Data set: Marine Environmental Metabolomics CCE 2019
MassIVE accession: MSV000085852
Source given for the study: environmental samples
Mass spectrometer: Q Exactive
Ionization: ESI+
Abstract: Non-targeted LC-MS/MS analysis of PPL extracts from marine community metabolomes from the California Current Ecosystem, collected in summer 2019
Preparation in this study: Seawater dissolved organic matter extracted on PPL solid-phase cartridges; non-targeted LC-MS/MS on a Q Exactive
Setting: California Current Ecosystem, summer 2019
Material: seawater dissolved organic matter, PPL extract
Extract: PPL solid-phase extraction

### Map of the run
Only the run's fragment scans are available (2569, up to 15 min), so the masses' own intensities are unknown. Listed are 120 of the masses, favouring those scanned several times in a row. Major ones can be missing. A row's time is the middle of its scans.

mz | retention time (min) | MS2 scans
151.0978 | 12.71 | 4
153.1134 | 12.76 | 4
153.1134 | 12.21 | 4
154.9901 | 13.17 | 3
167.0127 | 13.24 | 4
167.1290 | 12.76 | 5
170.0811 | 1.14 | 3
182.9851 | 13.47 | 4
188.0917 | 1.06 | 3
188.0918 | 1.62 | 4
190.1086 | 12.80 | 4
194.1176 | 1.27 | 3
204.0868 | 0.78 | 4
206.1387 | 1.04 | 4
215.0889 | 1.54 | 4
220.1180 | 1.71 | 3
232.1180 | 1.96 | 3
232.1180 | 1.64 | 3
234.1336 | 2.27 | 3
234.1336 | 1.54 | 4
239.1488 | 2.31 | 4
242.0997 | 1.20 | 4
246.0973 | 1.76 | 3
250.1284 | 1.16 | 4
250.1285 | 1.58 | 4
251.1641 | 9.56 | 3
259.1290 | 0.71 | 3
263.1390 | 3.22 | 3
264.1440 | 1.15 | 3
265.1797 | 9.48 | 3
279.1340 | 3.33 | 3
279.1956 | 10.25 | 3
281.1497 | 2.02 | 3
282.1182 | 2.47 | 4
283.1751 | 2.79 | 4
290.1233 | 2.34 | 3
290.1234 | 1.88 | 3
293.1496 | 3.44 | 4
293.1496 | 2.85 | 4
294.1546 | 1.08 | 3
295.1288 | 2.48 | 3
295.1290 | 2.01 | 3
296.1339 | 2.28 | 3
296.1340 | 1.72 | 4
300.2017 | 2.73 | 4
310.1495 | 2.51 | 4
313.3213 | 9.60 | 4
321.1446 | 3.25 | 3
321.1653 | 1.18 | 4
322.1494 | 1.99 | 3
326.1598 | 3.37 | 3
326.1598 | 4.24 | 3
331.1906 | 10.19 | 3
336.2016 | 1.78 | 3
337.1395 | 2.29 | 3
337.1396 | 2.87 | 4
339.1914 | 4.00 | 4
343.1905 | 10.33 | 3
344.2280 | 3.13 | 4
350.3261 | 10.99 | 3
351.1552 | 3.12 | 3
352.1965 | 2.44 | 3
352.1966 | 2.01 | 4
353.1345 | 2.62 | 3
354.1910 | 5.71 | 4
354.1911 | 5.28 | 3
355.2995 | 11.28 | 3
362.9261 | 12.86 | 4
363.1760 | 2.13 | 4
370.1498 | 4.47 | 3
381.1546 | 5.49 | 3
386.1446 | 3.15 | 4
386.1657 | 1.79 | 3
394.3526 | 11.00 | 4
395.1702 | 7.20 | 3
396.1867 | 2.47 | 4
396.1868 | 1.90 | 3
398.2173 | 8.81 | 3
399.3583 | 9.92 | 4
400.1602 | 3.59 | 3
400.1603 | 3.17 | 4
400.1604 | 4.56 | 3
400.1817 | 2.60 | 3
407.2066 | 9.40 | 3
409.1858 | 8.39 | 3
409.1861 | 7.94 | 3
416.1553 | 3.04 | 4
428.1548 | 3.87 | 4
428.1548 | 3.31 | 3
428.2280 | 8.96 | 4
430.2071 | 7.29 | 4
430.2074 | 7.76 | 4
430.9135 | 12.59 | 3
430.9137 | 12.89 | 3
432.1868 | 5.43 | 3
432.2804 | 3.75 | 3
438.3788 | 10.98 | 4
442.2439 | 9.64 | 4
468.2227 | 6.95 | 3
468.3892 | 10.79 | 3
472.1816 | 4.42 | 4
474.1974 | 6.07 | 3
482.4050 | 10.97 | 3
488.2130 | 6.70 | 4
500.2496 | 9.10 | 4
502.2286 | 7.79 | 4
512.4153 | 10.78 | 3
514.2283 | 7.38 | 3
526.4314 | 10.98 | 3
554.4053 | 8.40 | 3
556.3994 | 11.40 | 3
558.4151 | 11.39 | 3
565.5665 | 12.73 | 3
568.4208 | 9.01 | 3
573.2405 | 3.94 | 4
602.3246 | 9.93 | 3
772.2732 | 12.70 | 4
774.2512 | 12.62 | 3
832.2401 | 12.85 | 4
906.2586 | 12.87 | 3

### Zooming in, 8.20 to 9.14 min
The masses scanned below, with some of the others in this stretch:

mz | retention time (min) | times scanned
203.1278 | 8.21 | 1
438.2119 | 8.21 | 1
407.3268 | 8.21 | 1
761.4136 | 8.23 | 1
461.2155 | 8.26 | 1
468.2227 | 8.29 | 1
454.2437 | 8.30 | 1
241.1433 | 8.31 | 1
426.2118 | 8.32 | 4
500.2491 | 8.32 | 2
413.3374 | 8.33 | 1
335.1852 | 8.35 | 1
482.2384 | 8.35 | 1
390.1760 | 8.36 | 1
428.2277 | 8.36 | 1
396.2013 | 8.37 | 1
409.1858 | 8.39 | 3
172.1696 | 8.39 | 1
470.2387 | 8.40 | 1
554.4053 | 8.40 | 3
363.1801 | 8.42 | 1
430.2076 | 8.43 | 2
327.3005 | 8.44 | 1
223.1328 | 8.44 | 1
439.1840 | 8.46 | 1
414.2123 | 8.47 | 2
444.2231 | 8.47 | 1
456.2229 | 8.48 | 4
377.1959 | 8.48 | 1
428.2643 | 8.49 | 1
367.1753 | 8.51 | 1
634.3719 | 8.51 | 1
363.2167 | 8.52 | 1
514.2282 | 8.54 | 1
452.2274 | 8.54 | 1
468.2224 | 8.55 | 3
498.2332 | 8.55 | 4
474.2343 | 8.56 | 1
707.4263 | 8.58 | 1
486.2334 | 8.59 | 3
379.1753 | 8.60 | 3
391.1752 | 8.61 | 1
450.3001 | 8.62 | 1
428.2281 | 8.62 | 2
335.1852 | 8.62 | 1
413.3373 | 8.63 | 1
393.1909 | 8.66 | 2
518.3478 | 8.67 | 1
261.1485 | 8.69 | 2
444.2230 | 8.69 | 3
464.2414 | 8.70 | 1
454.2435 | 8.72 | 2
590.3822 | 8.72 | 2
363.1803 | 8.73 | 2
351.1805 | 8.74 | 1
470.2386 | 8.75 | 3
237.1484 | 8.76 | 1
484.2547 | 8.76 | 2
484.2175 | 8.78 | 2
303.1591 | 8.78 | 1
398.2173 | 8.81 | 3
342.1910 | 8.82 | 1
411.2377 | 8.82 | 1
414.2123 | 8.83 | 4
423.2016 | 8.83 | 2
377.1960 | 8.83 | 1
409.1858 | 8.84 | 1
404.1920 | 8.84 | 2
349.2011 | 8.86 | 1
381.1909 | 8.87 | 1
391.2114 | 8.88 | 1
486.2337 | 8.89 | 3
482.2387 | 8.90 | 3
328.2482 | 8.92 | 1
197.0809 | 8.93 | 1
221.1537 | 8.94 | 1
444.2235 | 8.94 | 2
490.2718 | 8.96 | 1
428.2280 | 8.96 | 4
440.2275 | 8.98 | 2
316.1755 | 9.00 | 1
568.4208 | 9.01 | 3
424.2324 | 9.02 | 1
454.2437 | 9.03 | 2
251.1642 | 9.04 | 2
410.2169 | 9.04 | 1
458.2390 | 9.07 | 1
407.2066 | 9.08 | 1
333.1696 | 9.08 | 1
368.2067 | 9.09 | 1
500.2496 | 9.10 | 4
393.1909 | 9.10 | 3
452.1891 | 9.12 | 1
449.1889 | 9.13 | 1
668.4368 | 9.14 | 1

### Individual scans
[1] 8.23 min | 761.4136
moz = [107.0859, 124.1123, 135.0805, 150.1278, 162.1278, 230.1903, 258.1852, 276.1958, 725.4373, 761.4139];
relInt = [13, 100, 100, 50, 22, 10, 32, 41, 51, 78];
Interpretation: Precursor loses HCl to 725.4373. Fragments with one fitting formula: 162.1278 C11H16N+, 150.1278 C10H16N+, 124.1123 C8H14N+, 107.0859 C8H11+. No formula scored well. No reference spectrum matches.

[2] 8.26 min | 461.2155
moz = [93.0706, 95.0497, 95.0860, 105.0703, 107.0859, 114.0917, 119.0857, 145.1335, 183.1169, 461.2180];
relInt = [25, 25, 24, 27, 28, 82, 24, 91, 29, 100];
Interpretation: Fragments with one fitting formula: 119.0857 C9H11+, 114.0917 C6H12NO+, 107.0859 C8H11+, 105.0703 C8H9+, 95.0860 C7H11+, 95.0497 C6H7O+, 93.0706 C7H9+. No formula scored well. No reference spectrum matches.

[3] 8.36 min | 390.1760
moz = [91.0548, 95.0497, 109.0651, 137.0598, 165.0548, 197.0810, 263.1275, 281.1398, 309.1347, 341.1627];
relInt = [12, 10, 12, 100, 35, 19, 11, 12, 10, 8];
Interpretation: Ion C17H28NO9+, likely [M+NH4]+ of C17H24O9; structure open. Confidence 0.84.
Assigned peaks: m/z 91.0548 C7H7+ | m/z 95.0497 C6H7O+ | m/z 109.0651 C7H9O+ | m/z 137.0598 C8H9O2+ | m/z 165.0548 C9H9O3+ | m/z 197.0810 C10H13O4+ | m/z 263.1275 C15H19O4+ | m/z 281.1398 C15H21O5+ | m/z 309.1347 C16H21O6+

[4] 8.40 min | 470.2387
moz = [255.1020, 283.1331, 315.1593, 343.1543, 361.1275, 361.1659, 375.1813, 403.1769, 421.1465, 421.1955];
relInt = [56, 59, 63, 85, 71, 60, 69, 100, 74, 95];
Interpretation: Ion C23H36NO9+, likely [M+NH4]+ of C23H32O9; structure open.

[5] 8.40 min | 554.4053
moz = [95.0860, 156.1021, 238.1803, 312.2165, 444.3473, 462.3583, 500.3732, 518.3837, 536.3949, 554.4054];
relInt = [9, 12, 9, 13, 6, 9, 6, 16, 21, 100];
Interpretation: Ion C31H56NO7+, likely [M+H]+ of C31H55NO7; structure open. Confidence 0.88.
Assigned peaks: m/z 95.0860 C7H11+ | m/z 156.1021 C8H14NO2+ | m/z 238.1803 C14H24NO2+ | m/z 444.3473 C28H46NO3+ | m/z 462.3583 C28H48NO4+ loss of C3H8O3 | m/z 500.3732 C31H50NO4+ loss of 3 H2O | m/z 518.3837 C31H52NO5+ loss of 2 H2O | m/z 536.3949 C31H54NO6+ loss of H2O | m/z 554.4054 C31H56NO7+ (precursor)

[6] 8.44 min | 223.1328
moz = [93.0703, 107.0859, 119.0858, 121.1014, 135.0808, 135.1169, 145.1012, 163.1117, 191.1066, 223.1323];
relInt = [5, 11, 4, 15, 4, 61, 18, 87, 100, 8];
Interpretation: Composition C13H19O3+; not identified further. A better scan would help confirm this. Confidence 0.98.
Assigned peaks: m/z 93.0703 C7H9+ | m/z 107.0859 C8H11+ | m/z 119.0858 C9H11+ | m/z 121.1014 C9H13+ | m/z 135.0808 C9H11O+ loss of C4H8O2 | m/z 135.1169 C10H15+ loss of C3H4O3 | m/z 145.1012 C11H13+ loss of C2H6O3 | m/z 163.1117 C11H15O+ loss of C2H4O2 | m/z 191.1066 C12H15O2+ loss of CH4O | m/z 223.1323 C13H19O3+ (precursor)

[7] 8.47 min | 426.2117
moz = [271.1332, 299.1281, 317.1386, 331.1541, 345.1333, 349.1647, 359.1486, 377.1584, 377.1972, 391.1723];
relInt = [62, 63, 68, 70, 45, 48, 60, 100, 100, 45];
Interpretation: Composition C21H32NO8+; not identified further. Confidence 0.99.
Assigned peaks: m/z 299.1281 C18H19O4+ | m/z 317.1386 C18H21O5+ | m/z 331.1541 C19H23O5+ | m/z 345.1333 C19H21O6+ | m/z 349.1647 C19H25O6+ loss of C2H7NO2 | m/z 359.1486 C20H23O6+

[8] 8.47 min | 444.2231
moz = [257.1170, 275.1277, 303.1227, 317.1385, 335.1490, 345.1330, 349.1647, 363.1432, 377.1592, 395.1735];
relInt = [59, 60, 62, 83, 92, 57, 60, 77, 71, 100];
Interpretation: Composition C21H34NO9+; not identified further. Confidence 1.00.
Assigned peaks: m/z 317.1385 C18H21O5+ | m/z 335.1490 C18H23O6+ | m/z 345.1330 C19H21O6+ | m/z 349.1647 C19H25O6+ | m/z 377.1592 C20H25O7+

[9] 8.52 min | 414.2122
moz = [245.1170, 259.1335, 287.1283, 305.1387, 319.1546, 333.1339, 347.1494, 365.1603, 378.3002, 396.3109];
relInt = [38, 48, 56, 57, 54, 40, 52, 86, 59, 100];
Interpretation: Ion C20H32NO8+, likely [M+NH4]+ of C20H28O8; structure open. Confidence 0.96.
Assigned peaks: m/z 287.1283 C17H19O4+ | m/z 305.1387 C17H21O5+ | m/z 319.1546 C18H23O5+ | m/z 333.1339 C18H21O6+ | m/z 347.1494 C19H23O6+ | m/z 365.1603 C19H25O7+

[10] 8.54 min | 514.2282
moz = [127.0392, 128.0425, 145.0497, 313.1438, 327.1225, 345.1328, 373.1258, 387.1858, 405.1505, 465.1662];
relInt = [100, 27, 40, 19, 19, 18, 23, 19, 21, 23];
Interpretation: Ion C24H36NO11+, likely [M+NH4]+ of C24H32O11; structure open. A better scan would help confirm this. Confidence 0.73.
Assigned peaks: m/z 127.0392 C6H7O3+ | m/z 145.0497 C6H9O4+ | m/z 387.1858 C15H31O11+

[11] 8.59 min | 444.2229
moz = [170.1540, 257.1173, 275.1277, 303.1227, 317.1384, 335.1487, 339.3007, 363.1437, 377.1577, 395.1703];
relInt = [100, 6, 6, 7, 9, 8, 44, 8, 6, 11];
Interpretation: Tentative composition C21H34NO9+. Confidence 0.84.
Assigned peaks: m/z 170.1540 C10H20NO+ | m/z 317.1384 C18H21O5+ | m/z 335.1487 C18H23O6+ | m/z 363.1437 C19H23O7+ | m/z 395.1703 C20H27O8+

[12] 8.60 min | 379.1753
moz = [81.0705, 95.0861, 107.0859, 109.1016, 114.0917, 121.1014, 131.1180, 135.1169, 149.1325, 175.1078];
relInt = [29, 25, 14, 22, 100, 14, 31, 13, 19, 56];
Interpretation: Tentative composition C20H27O7+. Some main peaks are unassigned, so the spectrum may be mixed.

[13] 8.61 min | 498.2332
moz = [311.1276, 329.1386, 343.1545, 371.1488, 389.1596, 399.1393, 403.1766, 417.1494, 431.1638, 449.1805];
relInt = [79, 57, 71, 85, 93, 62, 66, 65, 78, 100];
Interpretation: Ion C24H36NO10+, likely [M+NH4]+ of C24H32O10; structure open. Confidence 0.83.
Assigned peaks: m/z 371.1488 C21H23O6+ | m/z 389.1596 C21H25O7+ | m/z 403.1766 C22H27O7+ | m/z 449.1805 C23H29O9+

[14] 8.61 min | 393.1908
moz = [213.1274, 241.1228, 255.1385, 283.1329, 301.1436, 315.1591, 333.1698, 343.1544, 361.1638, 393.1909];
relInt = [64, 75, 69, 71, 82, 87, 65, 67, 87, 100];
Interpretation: Ion C21H29O7+, likely [M+H]+ of C21H28O7; structure open. Confidence 0.87.
Assigned peaks: m/z 213.1274 C15H17O+ | m/z 241.1228 C16H17O2+ | m/z 255.1385 C17H19O2+ | m/z 283.1329 C18H19O3+ | m/z 301.1436 C18H21O4+ loss of C3H8O3 | m/z 315.1591 C19H23O4+ loss of C2H6O3 | m/z 333.1698 C19H25O5+ loss of C2H4O2 | m/z 343.1544 C20H23O5+ | m/z 393.1909 C21H29O7+ (precursor)

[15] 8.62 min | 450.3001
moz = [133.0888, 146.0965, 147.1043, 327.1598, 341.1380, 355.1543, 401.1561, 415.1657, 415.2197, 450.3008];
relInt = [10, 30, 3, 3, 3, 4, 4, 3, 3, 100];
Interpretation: Ion C29H40NO3+, likely [M+H]+ of C29H39NO3; structure open. Confidence 0.76.
Assigned peaks: m/z 146.0965 C10H12N+ | m/z 147.1043 C10H13N+• | m/z 450.3008 C29H40NO3+ (precursor)

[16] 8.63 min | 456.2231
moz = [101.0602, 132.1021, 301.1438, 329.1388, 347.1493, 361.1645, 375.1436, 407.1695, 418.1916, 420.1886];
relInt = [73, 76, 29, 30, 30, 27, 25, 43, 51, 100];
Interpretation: Composition C22H34NO9+; not identified further. Confidence 0.99.
Assigned peaks: m/z 101.0602 C5H9O2+ | m/z 329.1388 C19H21O5+ | m/z 347.1493 C19H23O6+ | m/z 361.1645 C20H25O6+ | m/z 375.1436 C20H23O7+

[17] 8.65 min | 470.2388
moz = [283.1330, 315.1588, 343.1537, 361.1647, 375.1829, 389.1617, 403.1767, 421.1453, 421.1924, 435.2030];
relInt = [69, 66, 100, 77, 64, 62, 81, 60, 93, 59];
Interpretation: Ion C23H36NO9+, likely [M+NH4]+ of C23H32O9; structure open.

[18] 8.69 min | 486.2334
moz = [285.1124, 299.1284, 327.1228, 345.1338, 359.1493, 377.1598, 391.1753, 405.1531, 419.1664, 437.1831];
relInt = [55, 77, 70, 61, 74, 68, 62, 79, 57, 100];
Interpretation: Composition C23H36NO10+; not identified further.

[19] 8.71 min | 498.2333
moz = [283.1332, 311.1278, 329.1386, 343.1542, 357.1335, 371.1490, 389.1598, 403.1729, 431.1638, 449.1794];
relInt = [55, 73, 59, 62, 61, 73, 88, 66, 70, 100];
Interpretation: Ion C24H36NO10+, likely [M+NH4]+ of C24H32O10; structure open. A better scan would help confirm this. Confidence 0.91.
Assigned peaks: m/z 371.1490 C21H23O6+ | m/z 389.1598 C21H25O7+

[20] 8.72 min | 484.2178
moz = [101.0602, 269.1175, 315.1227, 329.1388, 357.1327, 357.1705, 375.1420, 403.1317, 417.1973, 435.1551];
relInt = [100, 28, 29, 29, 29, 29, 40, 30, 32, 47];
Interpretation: Tentative composition C23H34NO10+. This spectrum alone may not be enough to confirm it. Confidence 0.53.
Assigned peaks: m/z 101.0602 C5H9O2+ | m/z 357.1705 C21H25O5+

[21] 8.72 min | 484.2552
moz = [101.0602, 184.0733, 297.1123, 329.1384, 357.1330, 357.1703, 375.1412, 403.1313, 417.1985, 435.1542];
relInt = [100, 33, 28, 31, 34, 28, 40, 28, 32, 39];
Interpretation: Fragments with one fitting formula: 101.0602 C5H9O2+. No formula scored well. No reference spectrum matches.

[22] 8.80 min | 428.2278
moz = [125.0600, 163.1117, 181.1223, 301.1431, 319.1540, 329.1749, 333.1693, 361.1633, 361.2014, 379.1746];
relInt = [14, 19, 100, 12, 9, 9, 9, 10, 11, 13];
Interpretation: Tentative composition C21H34NO8+. Confidence 0.76.
Assigned peaks: m/z 125.0600 C7H9O2+ | m/z 163.1117 C11H15O+ | m/z 181.1223 C11H17O2+ | m/z 301.1431 C18H21O4+ | m/z 319.1540 C18H23O5+ | m/z 329.1749 C20H25O4+ | m/z 333.1693 C19H25O5+

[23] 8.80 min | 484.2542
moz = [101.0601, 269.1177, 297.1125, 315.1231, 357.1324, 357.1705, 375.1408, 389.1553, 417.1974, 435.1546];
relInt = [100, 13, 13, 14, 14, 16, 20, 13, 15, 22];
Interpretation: Composition C24H38NO9+; not identified further. A better scan would help confirm this. Some main peaks are unassigned, so the spectrum may be mixed.

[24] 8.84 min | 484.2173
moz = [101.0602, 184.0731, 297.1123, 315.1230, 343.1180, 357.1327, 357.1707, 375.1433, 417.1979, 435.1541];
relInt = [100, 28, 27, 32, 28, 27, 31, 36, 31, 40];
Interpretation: Fragments with one fitting formula: 101.0602 C5H9O2+. No formula scored well. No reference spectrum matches.

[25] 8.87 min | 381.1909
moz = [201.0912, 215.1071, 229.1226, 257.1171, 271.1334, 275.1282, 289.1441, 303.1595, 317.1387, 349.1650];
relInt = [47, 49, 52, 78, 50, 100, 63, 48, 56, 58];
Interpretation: Ion C20H29O7+, likely [M+H]+ of C20H28O7; structure open. Confidence 0.87.
Assigned peaks: m/z 201.0912 C13H13O2+ | m/z 215.1071 C14H15O2+ | m/z 229.1226 C15H17O2+ | m/z 271.1334 C17H19O3+ | m/z 275.1282 C16H19O4+ | m/z 289.1441 C17H21O4+ loss of C3H8O3 | m/z 303.1595 C18H23O4+ loss of C2H6O3 | m/z 317.1387 C18H21O5+ | m/z 349.1650 C19H25O6+ loss of CH4O

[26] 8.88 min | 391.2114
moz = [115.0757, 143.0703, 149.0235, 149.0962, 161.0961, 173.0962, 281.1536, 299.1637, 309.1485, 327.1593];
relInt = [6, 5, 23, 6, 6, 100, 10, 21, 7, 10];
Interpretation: Composition C22H31O6+; not identified further. Confidence 0.99.
Assigned peaks: m/z 115.0757 C6H11O2+ | m/z 143.0703 C7H11O3+ | m/z 149.0235 C8H5O3+ | m/z 149.0962 C10H13O+ | m/z 161.0961 C11H13O+ | m/z 173.0962 C12H13O+ | m/z 281.1536 C19H21O2+ | m/z 309.1485 C20H21O3+ | m/z 327.1593 C20H23O4+

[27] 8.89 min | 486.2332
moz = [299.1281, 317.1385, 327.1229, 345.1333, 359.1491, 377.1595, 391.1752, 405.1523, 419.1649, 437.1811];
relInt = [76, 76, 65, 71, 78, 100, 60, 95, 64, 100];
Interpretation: Ion C23H36NO10+, likely [M+NH4]+ of C23H32O10; structure open.

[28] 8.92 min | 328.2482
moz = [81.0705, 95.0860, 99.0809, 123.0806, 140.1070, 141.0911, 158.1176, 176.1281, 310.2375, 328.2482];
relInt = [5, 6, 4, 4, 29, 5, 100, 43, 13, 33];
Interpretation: C18H33NO4, [M+H]+: O=C1CC(O)C(CC(C)C)NC(=O)CCCCCCCC(C)O1 or an isomer (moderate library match).
Assigned peaks: m/z 123.0806 C8H11O+ | m/z 140.1070 C8H14NO+ | m/z 158.1176 C8H16NO2+ | m/z 176.1281 C8H18NO3+ | m/z 310.2375 C18H32NO3+ loss of H2O | m/z 328.2482 C18H34NO4+ (precursor)

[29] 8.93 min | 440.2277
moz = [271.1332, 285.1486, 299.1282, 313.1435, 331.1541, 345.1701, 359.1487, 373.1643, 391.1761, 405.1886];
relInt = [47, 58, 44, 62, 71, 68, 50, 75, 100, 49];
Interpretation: Ion C22H34NO8+, likely [M+NH4]+ of C22H30O8; structure open. Confidence 0.99.
Assigned peaks: m/z 313.1435 C19H21O4+ | m/z 331.1541 C19H23O5+ | m/z 345.1701 C20H25O5+ | m/z 359.1487 C20H23O6+ | m/z 373.1643 C21H25O6+ | m/z 391.1761 C21H27O7+

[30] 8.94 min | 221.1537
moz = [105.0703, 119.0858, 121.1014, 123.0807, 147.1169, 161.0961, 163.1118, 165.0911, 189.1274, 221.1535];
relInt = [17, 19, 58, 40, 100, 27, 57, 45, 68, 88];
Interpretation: Composition C14H21O2+; not identified further. Confidence 1.00.
Assigned peaks: m/z 105.0703 C8H9+ | m/z 119.0858 C9H11+ | m/z 121.1014 C9H13+ | m/z 123.0807 C8H11O+ loss of C6H10O | m/z 147.1169 C11H15+ loss of C3H6O2 | m/z 161.0961 C11H13O+ loss of C3H8O | m/z 163.1118 C11H15O+ loss of C3H6O | m/z 165.0911 C10H13O2+ loss of C4H8 | m/z 189.1274 C13H17O+ loss of CH4O | m/z 221.1535 C14H21O2+ (precursor)

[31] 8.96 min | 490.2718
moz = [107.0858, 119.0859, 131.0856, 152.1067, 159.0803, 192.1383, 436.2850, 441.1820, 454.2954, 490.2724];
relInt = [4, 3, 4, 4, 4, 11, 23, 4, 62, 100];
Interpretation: Precursor loses HCl to 454.2954. Fragments with one fitting formula: 131.0856 C10H11+, 119.0859 C9H11+, 107.0858 C8H11+. No formula scored well. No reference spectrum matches.

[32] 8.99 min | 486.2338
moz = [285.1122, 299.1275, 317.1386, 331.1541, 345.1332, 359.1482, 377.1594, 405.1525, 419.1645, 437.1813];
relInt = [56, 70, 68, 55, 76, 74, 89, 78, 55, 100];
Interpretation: Ion C23H36NO10+, likely [M+NH4]+ of C23H32O10; structure open. Confidence 0.93.
Assigned peaks: m/z 377.1594 C20H25O7+ | m/z 437.1813 C22H29O9+

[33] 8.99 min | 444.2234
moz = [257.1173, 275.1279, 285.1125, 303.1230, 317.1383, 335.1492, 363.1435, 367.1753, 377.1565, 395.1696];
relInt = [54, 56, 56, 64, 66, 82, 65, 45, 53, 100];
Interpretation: Composition C21H34NO9+; not identified further. Confidence 1.00.
Assigned peaks: m/z 317.1383 C18H21O5+ | m/z 335.1492 C18H23O6+ | m/z 363.1435 C19H23O7+ | m/z 367.1753 C19H27O7+ loss of C2H7NO2 | m/z 395.1696 C20H27O8+

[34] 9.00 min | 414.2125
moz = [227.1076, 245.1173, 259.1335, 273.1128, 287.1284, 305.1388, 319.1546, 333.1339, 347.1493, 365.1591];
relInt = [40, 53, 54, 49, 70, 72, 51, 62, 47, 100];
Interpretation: Ion C20H32NO8+, likely [M+NH4]+ of C20H28O8; structure open. Confidence 0.97.
Assigned peaks: m/z 227.1076 C15H15O2+ | m/z 287.1284 C17H19O4+ | m/z 305.1388 C17H21O5+ | m/z 319.1546 C18H23O5+ | m/z 333.1339 C18H21O6+ | m/z 347.1493 C19H23O6+ | m/z 365.1591 C19H25O7+

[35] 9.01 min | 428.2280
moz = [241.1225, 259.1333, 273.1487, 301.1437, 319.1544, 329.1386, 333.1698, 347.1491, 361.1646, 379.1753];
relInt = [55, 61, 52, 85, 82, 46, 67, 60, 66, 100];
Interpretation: Ion C21H34NO8+, likely [M+NH4]+ of C21H30O8; structure open. Confidence 0.99.
Assigned peaks: m/z 301.1437 C18H21O4+ | m/z 319.1544 C18H23O5+ | m/z 329.1386 C19H21O5+ | m/z 333.1698 C19H25O5+ | m/z 347.1491 C19H23O6+ | m/z 361.1646 C20H25O6+ | m/z 379.1753 C20H27O7+

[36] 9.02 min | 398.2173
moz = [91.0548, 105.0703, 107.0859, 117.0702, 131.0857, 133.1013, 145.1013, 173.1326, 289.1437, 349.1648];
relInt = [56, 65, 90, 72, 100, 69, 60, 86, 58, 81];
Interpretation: Appears at about the same time as scan 25, and together they fit one molecule, C20H28O7, as [M+H]+ there and [M+NH4]+ here. That would make the ion C20H32NO7+.
Assigned peaks: m/z 91.0548 C7H7+ | m/z 105.0703 C8H9+ | m/z 107.0859 C8H11+ | m/z 117.0702 C9H9+ | m/z 131.0857 C10H11+ | m/z 133.1013 C10H13+ | m/z 145.1013 C11H13+ | m/z 173.1326 C13H17+ | m/z 289.1437 C17H21O4+ | m/z 349.1648 C19H25O6+

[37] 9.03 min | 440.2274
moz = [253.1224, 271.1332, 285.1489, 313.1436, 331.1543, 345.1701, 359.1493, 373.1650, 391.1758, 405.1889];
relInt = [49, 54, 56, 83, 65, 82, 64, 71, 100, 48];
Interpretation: Composition C22H34NO8+; not identified further. Confidence 1.00.
Assigned peaks: m/z 313.1436 C19H21O4+ | m/z 331.1543 C19H23O5+ | m/z 345.1701 C20H25O5+ | m/z 359.1493 C20H23O6+ | m/z 373.1650 C21H25O6+ | m/z 391.1758 C21H27O7+

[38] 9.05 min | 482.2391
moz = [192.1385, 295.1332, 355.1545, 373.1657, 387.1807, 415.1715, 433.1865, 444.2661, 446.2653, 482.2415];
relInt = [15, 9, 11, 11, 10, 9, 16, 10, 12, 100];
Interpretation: Composition C24H36NO9+; not identified further. Confidence 0.91.
Assigned peaks: m/z 192.1385 C12H18NO+ | m/z 355.1545 C21H23O5+ | m/z 373.1657 C21H25O6+ | m/z 387.1807 C22H27O6+ | m/z 433.1865 C23H29O8+ | m/z 482.2415 C24H36NO9+ (precursor)

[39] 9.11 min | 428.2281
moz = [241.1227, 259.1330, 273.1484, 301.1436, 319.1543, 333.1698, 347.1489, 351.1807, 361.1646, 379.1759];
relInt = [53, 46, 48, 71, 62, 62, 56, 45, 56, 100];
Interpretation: Ion C21H34NO8+, likely [M+NH4]+ of C21H30O8; structure open. Confidence 0.99.
Assigned peaks: m/z 301.1436 C18H21O4+ | m/z 319.1543 C18H23O5+ | m/z 333.1698 C19H25O5+ | m/z 347.1489 C19H23O6+ | m/z 351.1807 C19H27O6+ loss of C2H7NO2 | m/z 361.1646 C20H25O6+ | m/z 379.1759 C20H27O7+

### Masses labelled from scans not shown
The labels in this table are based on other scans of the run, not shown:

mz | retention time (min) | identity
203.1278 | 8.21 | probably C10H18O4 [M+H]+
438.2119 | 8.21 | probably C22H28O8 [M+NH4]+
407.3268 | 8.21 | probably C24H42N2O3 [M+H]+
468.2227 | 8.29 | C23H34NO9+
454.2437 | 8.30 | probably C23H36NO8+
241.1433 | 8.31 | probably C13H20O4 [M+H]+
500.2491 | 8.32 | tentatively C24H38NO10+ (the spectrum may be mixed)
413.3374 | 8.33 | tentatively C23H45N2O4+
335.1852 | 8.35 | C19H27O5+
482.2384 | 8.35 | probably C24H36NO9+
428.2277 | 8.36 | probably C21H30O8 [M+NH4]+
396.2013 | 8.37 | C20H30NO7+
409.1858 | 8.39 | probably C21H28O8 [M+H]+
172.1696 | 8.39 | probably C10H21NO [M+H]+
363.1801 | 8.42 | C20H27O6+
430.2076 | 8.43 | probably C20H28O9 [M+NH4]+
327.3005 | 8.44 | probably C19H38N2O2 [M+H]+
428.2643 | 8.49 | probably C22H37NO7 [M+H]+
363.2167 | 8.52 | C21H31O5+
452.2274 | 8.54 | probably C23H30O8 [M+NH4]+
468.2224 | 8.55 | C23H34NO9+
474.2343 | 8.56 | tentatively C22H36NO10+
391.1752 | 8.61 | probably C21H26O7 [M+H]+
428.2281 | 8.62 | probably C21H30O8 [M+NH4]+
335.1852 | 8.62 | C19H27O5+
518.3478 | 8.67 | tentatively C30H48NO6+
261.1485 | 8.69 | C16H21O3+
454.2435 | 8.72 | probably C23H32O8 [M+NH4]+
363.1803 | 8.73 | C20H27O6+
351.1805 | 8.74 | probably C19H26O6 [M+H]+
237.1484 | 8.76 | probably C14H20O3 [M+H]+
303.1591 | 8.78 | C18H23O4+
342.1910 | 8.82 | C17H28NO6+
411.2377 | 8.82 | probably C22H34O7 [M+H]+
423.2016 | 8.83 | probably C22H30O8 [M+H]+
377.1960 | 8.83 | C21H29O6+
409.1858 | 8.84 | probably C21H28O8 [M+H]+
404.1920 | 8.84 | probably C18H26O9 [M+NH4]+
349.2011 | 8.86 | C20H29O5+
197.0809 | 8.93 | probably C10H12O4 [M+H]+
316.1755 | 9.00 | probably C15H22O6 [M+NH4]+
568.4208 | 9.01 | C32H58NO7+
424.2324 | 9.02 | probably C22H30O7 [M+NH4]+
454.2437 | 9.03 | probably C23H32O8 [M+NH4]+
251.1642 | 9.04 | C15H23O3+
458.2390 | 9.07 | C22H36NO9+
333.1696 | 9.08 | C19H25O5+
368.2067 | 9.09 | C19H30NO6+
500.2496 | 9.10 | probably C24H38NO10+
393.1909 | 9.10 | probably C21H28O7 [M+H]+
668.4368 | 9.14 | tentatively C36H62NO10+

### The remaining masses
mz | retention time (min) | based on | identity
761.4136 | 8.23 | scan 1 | unassigned
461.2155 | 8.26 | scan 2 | unassigned
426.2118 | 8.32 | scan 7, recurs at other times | C21H32NO8+ (perhaps background, or a peak's tail)
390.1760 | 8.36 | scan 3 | probably C17H24O9 [M+NH4]+
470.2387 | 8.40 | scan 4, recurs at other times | probably C23H32O9 [M+NH4]+ (perhaps background, or a peak's tail)
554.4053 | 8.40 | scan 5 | probably C31H55NO7 [M+H]+
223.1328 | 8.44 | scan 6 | probably C13H19O3+
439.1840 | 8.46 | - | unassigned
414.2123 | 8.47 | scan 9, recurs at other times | probably C20H28O8 [M+NH4]+ (perhaps background, or a peak's tail)
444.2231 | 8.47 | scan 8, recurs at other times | C21H34NO9+ (perhaps background, or a peak's tail)
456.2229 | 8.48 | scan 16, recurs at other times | C22H34NO9+ (perhaps background, or a peak's tail)
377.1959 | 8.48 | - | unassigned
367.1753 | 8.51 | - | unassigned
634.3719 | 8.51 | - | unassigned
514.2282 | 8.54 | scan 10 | probably C24H32O11 [M+NH4]+
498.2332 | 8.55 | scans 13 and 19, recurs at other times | probably C24H32O10 [M+NH4]+ (perhaps background, or a peak's tail)
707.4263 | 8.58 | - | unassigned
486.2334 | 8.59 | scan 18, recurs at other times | probably C23H36NO10+ (perhaps background, or a peak's tail)
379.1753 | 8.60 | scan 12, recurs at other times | tentatively C20H27O7+ (the spectrum may be mixed) (perhaps background, or a peak's tail)
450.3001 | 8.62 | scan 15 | probably C29H39NO3 [M+H]+
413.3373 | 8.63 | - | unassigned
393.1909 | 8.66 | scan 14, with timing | probably [M+H-H2O]+ of the molecule that gives 428.2281 (C21H30O8)
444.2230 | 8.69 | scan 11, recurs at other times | tentatively C21H34NO9+ (perhaps background, or a peak's tail)
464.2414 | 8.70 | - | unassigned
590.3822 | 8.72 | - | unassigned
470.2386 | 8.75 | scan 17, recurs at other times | probably C23H32O9 [M+NH4]+ (perhaps background, or a peak's tail)
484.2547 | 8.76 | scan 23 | probably C24H38NO9+ (the spectrum may be mixed)
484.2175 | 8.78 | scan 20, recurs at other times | tentatively C23H34NO10+ (perhaps background, or a peak's tail)
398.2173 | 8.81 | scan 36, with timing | probably [M+NH4]+ of the molecule that gives 381.1909 (C20H28O7)
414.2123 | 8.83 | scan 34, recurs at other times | probably C20H28O8 [M+NH4]+ (perhaps background, or a peak's tail)
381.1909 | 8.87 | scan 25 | probably C20H28O7 [M+H]+
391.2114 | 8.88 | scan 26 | C22H31O6+
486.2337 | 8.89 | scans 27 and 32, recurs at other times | probably C23H32O10 [M+NH4]+ (perhaps background, or a peak's tail)
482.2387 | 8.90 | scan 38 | C24H36NO9+
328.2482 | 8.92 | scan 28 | tentatively CC(C)CC1NC(=O)CCCCCCCC(C)OC(=O)CC1O or an isomer, C18H33NO4 [M+H]+
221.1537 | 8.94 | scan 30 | C14H21O2+
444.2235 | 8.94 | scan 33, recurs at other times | C21H34NO9+ (perhaps background, or a peak's tail)
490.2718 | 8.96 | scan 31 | unassigned
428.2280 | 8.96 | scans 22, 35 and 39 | probably C21H30O8 [M+NH4]+
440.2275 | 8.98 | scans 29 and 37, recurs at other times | probably C22H30O8 [M+NH4]+ (perhaps background, or a peak's tail)
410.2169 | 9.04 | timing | probably [M+NH4]+ of the molecule that gives 393.1909 (C21H28O7)
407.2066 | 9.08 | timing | probably [M+H]+ of the molecule that gives 424.2324 (C22H30O7)
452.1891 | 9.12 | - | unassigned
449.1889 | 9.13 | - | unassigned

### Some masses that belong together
- At 8.62 min, 2 masses probably come from one molecule, C21H30O8: 428.2281 [M+NH4]+ and 393.1909 [M+H-H2O]+.
- At 8.87 min, 2 masses probably come from one molecule, C20H28O7: 381.1909 [M+H]+ and 398.2173 [M+NH4]+.
- At 9.02 min, 2 masses probably come from one molecule, C22H30O7: 424.2324 [M+NH4]+ and 407.2066 [M+H]+.
- At 9.10 min, 2 masses probably come from one molecule, C21H28O7: 393.1909 [M+H]+ and 410.2169 [M+NH4]+.